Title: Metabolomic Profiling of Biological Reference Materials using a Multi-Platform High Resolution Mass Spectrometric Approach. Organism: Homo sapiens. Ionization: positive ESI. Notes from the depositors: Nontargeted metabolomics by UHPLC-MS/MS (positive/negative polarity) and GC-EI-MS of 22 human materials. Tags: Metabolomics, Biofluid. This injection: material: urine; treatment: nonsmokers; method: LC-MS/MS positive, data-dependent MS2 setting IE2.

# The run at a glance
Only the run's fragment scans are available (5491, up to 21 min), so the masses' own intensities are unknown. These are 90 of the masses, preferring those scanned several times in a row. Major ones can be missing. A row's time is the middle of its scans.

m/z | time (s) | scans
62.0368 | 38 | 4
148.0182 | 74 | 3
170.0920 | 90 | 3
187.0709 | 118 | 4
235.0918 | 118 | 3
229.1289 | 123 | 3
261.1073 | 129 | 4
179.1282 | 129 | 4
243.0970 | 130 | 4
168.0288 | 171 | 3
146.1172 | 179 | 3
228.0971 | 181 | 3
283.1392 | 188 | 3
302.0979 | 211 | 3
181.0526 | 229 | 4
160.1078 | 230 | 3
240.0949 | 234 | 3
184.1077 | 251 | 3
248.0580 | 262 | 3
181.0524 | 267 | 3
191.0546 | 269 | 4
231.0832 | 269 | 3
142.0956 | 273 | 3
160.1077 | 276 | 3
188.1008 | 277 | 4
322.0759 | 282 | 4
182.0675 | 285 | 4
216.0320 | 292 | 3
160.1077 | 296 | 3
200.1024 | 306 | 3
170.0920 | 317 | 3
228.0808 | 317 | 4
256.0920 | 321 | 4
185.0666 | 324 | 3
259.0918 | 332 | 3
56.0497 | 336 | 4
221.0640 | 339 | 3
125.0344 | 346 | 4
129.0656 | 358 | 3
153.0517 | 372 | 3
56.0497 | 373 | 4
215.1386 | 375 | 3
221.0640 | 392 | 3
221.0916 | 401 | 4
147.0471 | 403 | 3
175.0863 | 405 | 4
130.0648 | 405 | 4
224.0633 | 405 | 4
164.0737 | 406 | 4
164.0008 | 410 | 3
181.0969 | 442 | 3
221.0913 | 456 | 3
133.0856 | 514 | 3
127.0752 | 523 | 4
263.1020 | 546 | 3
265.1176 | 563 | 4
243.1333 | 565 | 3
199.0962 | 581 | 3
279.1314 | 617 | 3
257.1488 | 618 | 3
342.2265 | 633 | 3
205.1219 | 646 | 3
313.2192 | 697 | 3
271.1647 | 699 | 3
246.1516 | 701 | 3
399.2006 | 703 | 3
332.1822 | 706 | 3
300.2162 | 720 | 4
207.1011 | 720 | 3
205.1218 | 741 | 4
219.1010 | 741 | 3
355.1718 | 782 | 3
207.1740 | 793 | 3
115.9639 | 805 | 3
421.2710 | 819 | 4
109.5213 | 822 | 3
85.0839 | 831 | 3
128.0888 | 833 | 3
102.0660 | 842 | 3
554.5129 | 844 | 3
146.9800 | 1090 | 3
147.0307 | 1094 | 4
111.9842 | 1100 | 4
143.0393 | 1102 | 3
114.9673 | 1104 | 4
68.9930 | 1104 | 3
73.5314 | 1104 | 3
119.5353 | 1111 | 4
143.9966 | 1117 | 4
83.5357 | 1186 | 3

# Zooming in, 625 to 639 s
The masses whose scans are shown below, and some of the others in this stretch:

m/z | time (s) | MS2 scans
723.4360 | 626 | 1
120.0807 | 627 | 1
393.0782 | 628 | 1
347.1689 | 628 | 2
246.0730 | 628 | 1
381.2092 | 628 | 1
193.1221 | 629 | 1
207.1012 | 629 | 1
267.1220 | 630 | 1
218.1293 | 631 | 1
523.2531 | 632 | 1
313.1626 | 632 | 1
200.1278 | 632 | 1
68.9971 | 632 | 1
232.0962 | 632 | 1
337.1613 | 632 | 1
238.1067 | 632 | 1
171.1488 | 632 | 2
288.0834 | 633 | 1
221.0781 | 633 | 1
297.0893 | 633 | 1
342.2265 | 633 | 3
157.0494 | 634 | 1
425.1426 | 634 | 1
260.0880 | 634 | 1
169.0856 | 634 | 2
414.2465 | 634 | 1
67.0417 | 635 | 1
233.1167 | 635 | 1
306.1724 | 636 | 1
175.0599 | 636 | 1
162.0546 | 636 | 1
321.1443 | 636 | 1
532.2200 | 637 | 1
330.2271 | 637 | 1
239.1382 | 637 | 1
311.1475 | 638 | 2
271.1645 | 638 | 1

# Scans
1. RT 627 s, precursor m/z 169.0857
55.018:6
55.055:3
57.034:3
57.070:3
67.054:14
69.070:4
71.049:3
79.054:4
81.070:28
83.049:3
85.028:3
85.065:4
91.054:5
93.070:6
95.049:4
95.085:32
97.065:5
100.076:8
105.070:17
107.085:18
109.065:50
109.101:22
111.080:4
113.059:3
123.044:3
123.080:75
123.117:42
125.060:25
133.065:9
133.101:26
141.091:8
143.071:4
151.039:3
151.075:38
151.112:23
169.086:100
Likely formula C9H12O3 ([M+H]+, ion C9H13O3+).
Peaks: 55.018: C3H3O+; 55.055: C4H7+; 57.070: C4H9+; 67.054: C5H7+; 69.070: C5H9+; 79.054: C6H7+ loss of C3H6O3; 81.070: C6H9+ loss of C3H4O3; 83.049: C5H7O+ loss of C4H6O2; 85.028: C4H5O2+ loss of C5H8O; 85.065: C5H9O+ loss of C4H4O2; 91.054: C7H7+ loss of C2H6O3; 93.070: C7H9+ loss of C2H4O3; 95.049: C6H7O+ loss of C3H6O2; 95.085: C7H11+ loss of C2H2O3; 97.065: C6H9O+ loss of C3H4O2; 105.070: C8H9+ loss of CH2O2 + H2O; 107.085: C8H11+ loss of CH2O3; 109.065: C7H9O+ loss of C2H4O2; 111.080: C7H11O+ loss of C2H2O2; 113.059: C6H9O2+ loss of C3H4O; 123.080: C8H11O+ loss of CH2O2; 125.060: C7H9O2+ loss of C2H4O; 133.065: C9H9O+ loss of 2 H2O; 141.091: C8H13O2+ loss of CO; 143.071: C7H11O3+ loss of C2H2; 151.075: C9H11O2+ loss of H2O; 169.086: C9H13O3+ precursor

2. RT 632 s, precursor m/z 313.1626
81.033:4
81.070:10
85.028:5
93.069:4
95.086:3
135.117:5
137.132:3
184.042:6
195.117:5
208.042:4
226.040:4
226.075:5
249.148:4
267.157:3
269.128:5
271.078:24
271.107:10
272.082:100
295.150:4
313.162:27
Best ion formula, uncertain: C16H25O6+. A better scan would help confirm this. Some main peaks are unassigned, so the spectrum may be mixed.

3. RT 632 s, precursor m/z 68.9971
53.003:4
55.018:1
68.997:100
Best ion formula, uncertain: C3HO2+. Possibly formed in the source.

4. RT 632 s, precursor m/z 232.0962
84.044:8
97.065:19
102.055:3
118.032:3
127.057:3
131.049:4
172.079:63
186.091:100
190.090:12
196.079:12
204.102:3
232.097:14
Ion formula C13H14NO3+; adduct and structure open.
Peaks: 84.044: C4H6NO+; 97.065: C6H9O+; 186.091: C12H12NO+ loss of CH2O2; 232.097: C13H14NO3+ precursor
Candidates for C13H13NO3 [M+H]+, with the chance of each: 3-(4-hydroxy-2-methylquinolin-3-yl)propanoic acid, Cc1nc2ccccc2c(O)c1CCC(=O)O 5%; Pestallic acid G, CC(=CCC(=O)O)c1cc2cc(N)ccc2o1 5%; something else 90%

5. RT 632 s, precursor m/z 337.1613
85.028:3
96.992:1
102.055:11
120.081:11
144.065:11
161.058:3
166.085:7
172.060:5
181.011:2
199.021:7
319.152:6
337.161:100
Likely CC(=O)N1C2NC3C4NC2N(C(C)=O)C1C(N3C(C)=O)N4C(C)=O (C14H20N6O4, [M+H]+).
Peaks: 85.028: C4H5O2+; 96.992: C4HO3+; 102.055: C4H8NO2+; 120.081: C8H10N+; 144.065: C6H10NO3+; 161.058: C6H5N6+; 166.085: C9H12NO2+; 172.060: C7H10NO4+; 319.152: C14H19N6O3+ loss of H2O; 337.161: C14H21N6O4+ precursor
Candidates for C14H20N6O4 [M+H]+, with the chance of each: CC(=O)N1C2NC3C4NC2N(C(C)=O)C1C(N3C(C)=O)N4C(C)=O 72%; something else 28%

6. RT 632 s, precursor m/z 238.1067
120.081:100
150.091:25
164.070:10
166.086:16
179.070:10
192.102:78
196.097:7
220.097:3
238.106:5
Likely formula C12H15NO4 ([M+H]+, ion C12H16NO4+). Class: Carboxylic acids and derivatives.
Peaks: 120.081: C8H10N+; 150.091: C9H12NO+ loss of C3H4O3; 164.070: C9H10NO2+ loss of C3H6O2; 166.086: C9H12NO2+ loss of C3H4O2; 179.070: C10H11O3+ loss of C2H5NO; 192.102: C11H14NO2+ loss of CH2O2; 196.097: C10H14NO3+ loss of C2H2O; 238.106: C12H16NO4+ precursor
Candidates for C12H15NO4 [M+H]+, with the chance of each: N-lactoyl-phenylalanine, CC(O)C(=O)NC(Cc1ccccc1)C(=O)O 21%; something else 79%

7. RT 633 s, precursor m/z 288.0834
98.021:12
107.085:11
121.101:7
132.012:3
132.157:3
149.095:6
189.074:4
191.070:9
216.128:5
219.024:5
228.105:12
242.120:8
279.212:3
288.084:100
Likely formula C13H15NO5 ([M+Na]+, ion C13H15NNaO5+). Class: Carboxylic acids and derivatives. A better scan would help confirm this.
Peaks: 98.021: C2H5NNaO2+; 107.085: C8H11+; 121.101: C9H13+; 149.095: C10H13O+; 191.070: C11H11O3+ loss of C2H4NNaO2; 288.084: C13H15NNaO5+ precursor
Candidates for C13H15NO5 [M+Na]+, with the chance of each: COc1ccc(C=CC(=O)NCC(=O)O)cc1OC (in silico) 11%; COc1ccc(OC)c(C=CC(=O)NCC(=O)O)c1 6%; something else 83%

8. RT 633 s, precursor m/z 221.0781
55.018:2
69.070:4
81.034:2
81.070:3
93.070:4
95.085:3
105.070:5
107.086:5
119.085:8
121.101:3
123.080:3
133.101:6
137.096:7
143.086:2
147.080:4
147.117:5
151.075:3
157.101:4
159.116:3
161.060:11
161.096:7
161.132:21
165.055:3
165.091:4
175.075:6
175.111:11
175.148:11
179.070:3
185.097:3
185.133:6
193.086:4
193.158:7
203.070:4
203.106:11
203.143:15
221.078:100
Likely formula C10H14O4 ([M+Na]+, ion C10H14NaO4+).

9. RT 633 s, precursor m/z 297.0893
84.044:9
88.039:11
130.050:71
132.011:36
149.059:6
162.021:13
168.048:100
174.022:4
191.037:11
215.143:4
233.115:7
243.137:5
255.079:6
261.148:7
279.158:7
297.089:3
Losses from the precursor: C5H7NO3 to 168.048. Low-mass fragments fit 130.050 C5H8NO3+, 88.039 C3H6NO2+, 84.044 C4H6NO+. Tentative formulas, best first: C13H17N2O4S+ 0.41. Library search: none.

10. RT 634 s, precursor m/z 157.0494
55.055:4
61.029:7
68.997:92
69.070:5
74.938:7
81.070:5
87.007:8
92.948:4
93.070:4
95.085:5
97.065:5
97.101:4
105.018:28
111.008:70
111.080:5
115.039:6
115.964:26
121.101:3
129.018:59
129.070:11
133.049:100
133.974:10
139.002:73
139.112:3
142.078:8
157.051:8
Ion formula C7H9O4+; adduct and structure open.
Peaks: 61.029: C2H5O2+ loss of C5H4O2; 68.997: C3HO2+ loss of C4H8O2; 69.070: C5H9+ loss of C2O4; 87.007: C3H3O3+ loss of C4H6O; 105.018: C3H5O4+ loss of C4H4; 111.008: C5H3O3+ loss of C2H6O; 115.039: C5H7O3+ loss of C2H2O; 129.018: C5H5O4+ loss of C2H4; 157.051: C7H9O4+ precursor

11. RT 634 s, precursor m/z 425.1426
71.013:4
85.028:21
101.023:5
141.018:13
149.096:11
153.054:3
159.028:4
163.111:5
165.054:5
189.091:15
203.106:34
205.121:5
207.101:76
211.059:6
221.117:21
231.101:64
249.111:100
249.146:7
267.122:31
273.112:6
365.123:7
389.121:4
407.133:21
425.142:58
Ion formula C20H25O10+; adduct and structure open.
Peaks: 85.028: C4H5O2+; 101.023: C4H5O3+; 141.018: C6H5O4+; 149.096: C10H13O+; 159.028: C6H7O5+; 163.111: C11H15O+; 165.054: C9H9O3+; 189.091: C12H13O2+; 203.106: C13H15O2+; 205.121: C13H17O2+; 207.101: C12H15O3+; 211.059: C10H11O5+; 221.117: C13H17O3+; 231.101: C14H15O3+; 267.122: C14H19O5+; 273.112: C16H17O4+; 365.123: C18H21O8+ loss of C2H4O2; 407.133: C20H23O9+ loss of H2O; 425.142: C20H25O10+ precursor

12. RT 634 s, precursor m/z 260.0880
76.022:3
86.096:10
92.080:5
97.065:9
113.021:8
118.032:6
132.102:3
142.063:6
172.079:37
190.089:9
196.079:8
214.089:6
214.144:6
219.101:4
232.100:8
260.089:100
Comes out with scan 6, and together they fit one molecule, C12H15NO4, as [M+H]+ there and [M+Na]+ here. The ion is then C12H15NNaO4+.

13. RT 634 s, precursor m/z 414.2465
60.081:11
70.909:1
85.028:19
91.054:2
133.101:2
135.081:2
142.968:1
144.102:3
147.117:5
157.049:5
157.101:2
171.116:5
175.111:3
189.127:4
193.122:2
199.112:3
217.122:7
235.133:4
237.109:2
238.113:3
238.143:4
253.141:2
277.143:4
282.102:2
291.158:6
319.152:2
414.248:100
Low-mass fragments fit 171.116 C13H15+, 157.101 C12H13+, 147.117 C11H15+, 144.102 C7H14NO2+, 135.081 C9H11O+, 133.101 C10H13+, 91.054 C7H7+, 85.028 C4H5O2+, 60.081 C3H10N+. Commonly read as 85.028 (the acylcarnitine marker), though other structures fit. Tentative formulas, best first: C21H36NO7+ 0.13. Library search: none.

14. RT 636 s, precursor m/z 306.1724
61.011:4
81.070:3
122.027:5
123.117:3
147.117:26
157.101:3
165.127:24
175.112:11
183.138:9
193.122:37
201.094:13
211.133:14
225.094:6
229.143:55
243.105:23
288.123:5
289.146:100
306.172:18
Losses from the precursor: NH3 to 289.146. Tentative formulas, best first: C14H28NO4S+ 0.83. If C14H28NO4S+: fragments: 289.146 C14H25O4S+, 243.105 C12H19O3S+, 229.143 C12H21O4+, 225.094 C12H17O2S+, 211.133 C12H19O3+, 201.094 C10H17O2S+, 193.122 C12H17O2+, 183.138 C11H19O2+, 175.112 C12H15O+, 165.127 C11H17O+, 147.117 C11H15+, 122.027 C3H8NO2S+, 61.011 C2H5S+. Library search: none.

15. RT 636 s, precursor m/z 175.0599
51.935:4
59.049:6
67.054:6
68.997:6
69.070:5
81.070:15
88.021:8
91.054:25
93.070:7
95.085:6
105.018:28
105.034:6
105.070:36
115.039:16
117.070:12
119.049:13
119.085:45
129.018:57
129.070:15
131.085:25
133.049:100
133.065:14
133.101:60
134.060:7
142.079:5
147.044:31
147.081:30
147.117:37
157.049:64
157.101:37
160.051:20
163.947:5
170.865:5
Likely formula C7H10O5 ([M+H]+, ion C7H11O5+).

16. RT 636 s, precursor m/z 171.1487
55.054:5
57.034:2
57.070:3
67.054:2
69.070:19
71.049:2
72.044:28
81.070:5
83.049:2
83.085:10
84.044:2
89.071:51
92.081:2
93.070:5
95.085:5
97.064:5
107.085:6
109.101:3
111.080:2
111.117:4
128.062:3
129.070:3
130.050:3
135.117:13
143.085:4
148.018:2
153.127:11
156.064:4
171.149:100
Tentatively 3-Cyclohexyl-1,1-dimethylurea, CN(C)C(=O)NC1CCCCC1 or a related isomer (C9H18N2O, [M+H]+).
Peaks: 55.054: C4H7+; 57.070: C4H9+; 69.070: C5H9+; 71.049: C4H7O+; 72.044: C3H6NO+ loss of C6H13N; 81.070: C6H9+ loss of C3H10N2O; 83.049: C5H7O+ loss of C4H12N2; 83.085: C6H11+ loss of C3H8N2O; 84.044: C4H6NO+ loss of C5H13N; 89.071: C3H9N2O+ loss of C6H10; 93.070: C7H9+; 95.085: C7H11+ loss of C2H8N2O; 97.064: C6H9O+ loss of C3H10N2; 107.085: C8H11+; 109.101: C8H13+ loss of CH6N2O; 111.117: C8H15+ loss of CH4N2O; 171.149: C9H19N2O+ precursor
Candidates for C9H18N2O [M+H]+, with the chance of each: 3-Cyclohexyl-1,1-dimethylurea, CN(C)C(=O)NC1CCCCC1 29%; something else 71%

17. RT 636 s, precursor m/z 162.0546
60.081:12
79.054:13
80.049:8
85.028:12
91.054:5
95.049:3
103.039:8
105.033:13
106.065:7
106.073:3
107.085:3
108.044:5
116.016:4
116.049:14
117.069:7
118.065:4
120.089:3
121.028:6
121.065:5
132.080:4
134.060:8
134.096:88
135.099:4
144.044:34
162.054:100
Likely formula C9H7NO2 ([M+H]+, ion C9H8NO2+).

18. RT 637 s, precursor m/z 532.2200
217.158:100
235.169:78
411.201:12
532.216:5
Best ion formula, uncertain: C24H38NO10S+.
Peaks: 217.158: C15H21O+; 235.169: C15H23O2+; 411.201: C21H31O8+; 532.216: C24H38NO10S+ precursor

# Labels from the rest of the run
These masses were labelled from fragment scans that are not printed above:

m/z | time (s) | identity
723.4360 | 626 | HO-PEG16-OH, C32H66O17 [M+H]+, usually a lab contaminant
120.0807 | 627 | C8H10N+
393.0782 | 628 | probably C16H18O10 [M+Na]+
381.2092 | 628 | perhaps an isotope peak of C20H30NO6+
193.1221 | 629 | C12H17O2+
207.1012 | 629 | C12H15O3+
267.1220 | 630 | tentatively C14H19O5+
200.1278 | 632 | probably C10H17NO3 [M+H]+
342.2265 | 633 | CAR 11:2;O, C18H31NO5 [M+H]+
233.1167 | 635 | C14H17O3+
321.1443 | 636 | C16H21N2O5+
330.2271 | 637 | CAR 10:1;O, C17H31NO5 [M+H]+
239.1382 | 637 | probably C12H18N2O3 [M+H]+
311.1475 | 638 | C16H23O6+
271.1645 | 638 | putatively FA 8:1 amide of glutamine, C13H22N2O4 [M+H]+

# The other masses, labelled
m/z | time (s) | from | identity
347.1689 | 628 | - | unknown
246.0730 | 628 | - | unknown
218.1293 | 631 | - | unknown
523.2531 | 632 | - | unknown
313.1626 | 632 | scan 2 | tentatively C16H25O6+ (the spectrum may be mixed)
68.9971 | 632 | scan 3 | tentatively C3HO2+
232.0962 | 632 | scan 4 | C13H14NO3+
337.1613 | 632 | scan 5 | likely CC(=O)N1C2NC3C4NC2N(C(C)=O)C1C(N3C(C)=O)N4C(C)=O, C14H20N6O4 [M+H]+
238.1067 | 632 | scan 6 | probably C12H15NO4 [M+H]+
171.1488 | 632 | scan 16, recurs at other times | tentatively 3-Cyclohexyl-1,1-dimethylurea or an isomer, C9H18N2O [M+H]+ (perhaps background, or a peak's tail)
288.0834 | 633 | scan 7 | probably C13H15NO5 [M+Na]+
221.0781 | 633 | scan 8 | probably C10H14O4 [M+Na]+
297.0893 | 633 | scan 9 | unknown
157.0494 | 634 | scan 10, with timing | probably [M+H-H2O]+ of the molecule that gives 175.0599 (C7H10O5)
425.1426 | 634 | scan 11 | C20H25O10+
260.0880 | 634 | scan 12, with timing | probably [M+Na]+ of the molecule that gives 238.1067 (C12H15NO4)
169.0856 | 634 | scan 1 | probably C9H12O3 [M+H]+
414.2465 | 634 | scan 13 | unknown
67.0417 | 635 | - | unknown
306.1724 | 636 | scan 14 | unknown
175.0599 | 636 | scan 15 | probably C7H10O5 [M+H]+
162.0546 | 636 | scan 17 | probably C9H7NO2 [M+H]+
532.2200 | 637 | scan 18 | tentatively C24H38NO10S+

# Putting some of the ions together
- At 632 s, 2 masses probably come from one molecule, C12H15NO4: 238.1067 [M+H]+ and 260.0880 [M+Na]+.
- At 636 s, 2 masses probably come from one molecule, C7H10O5: 175.0599 [M+H]+ and 157.0494 [M+H-H2O]+.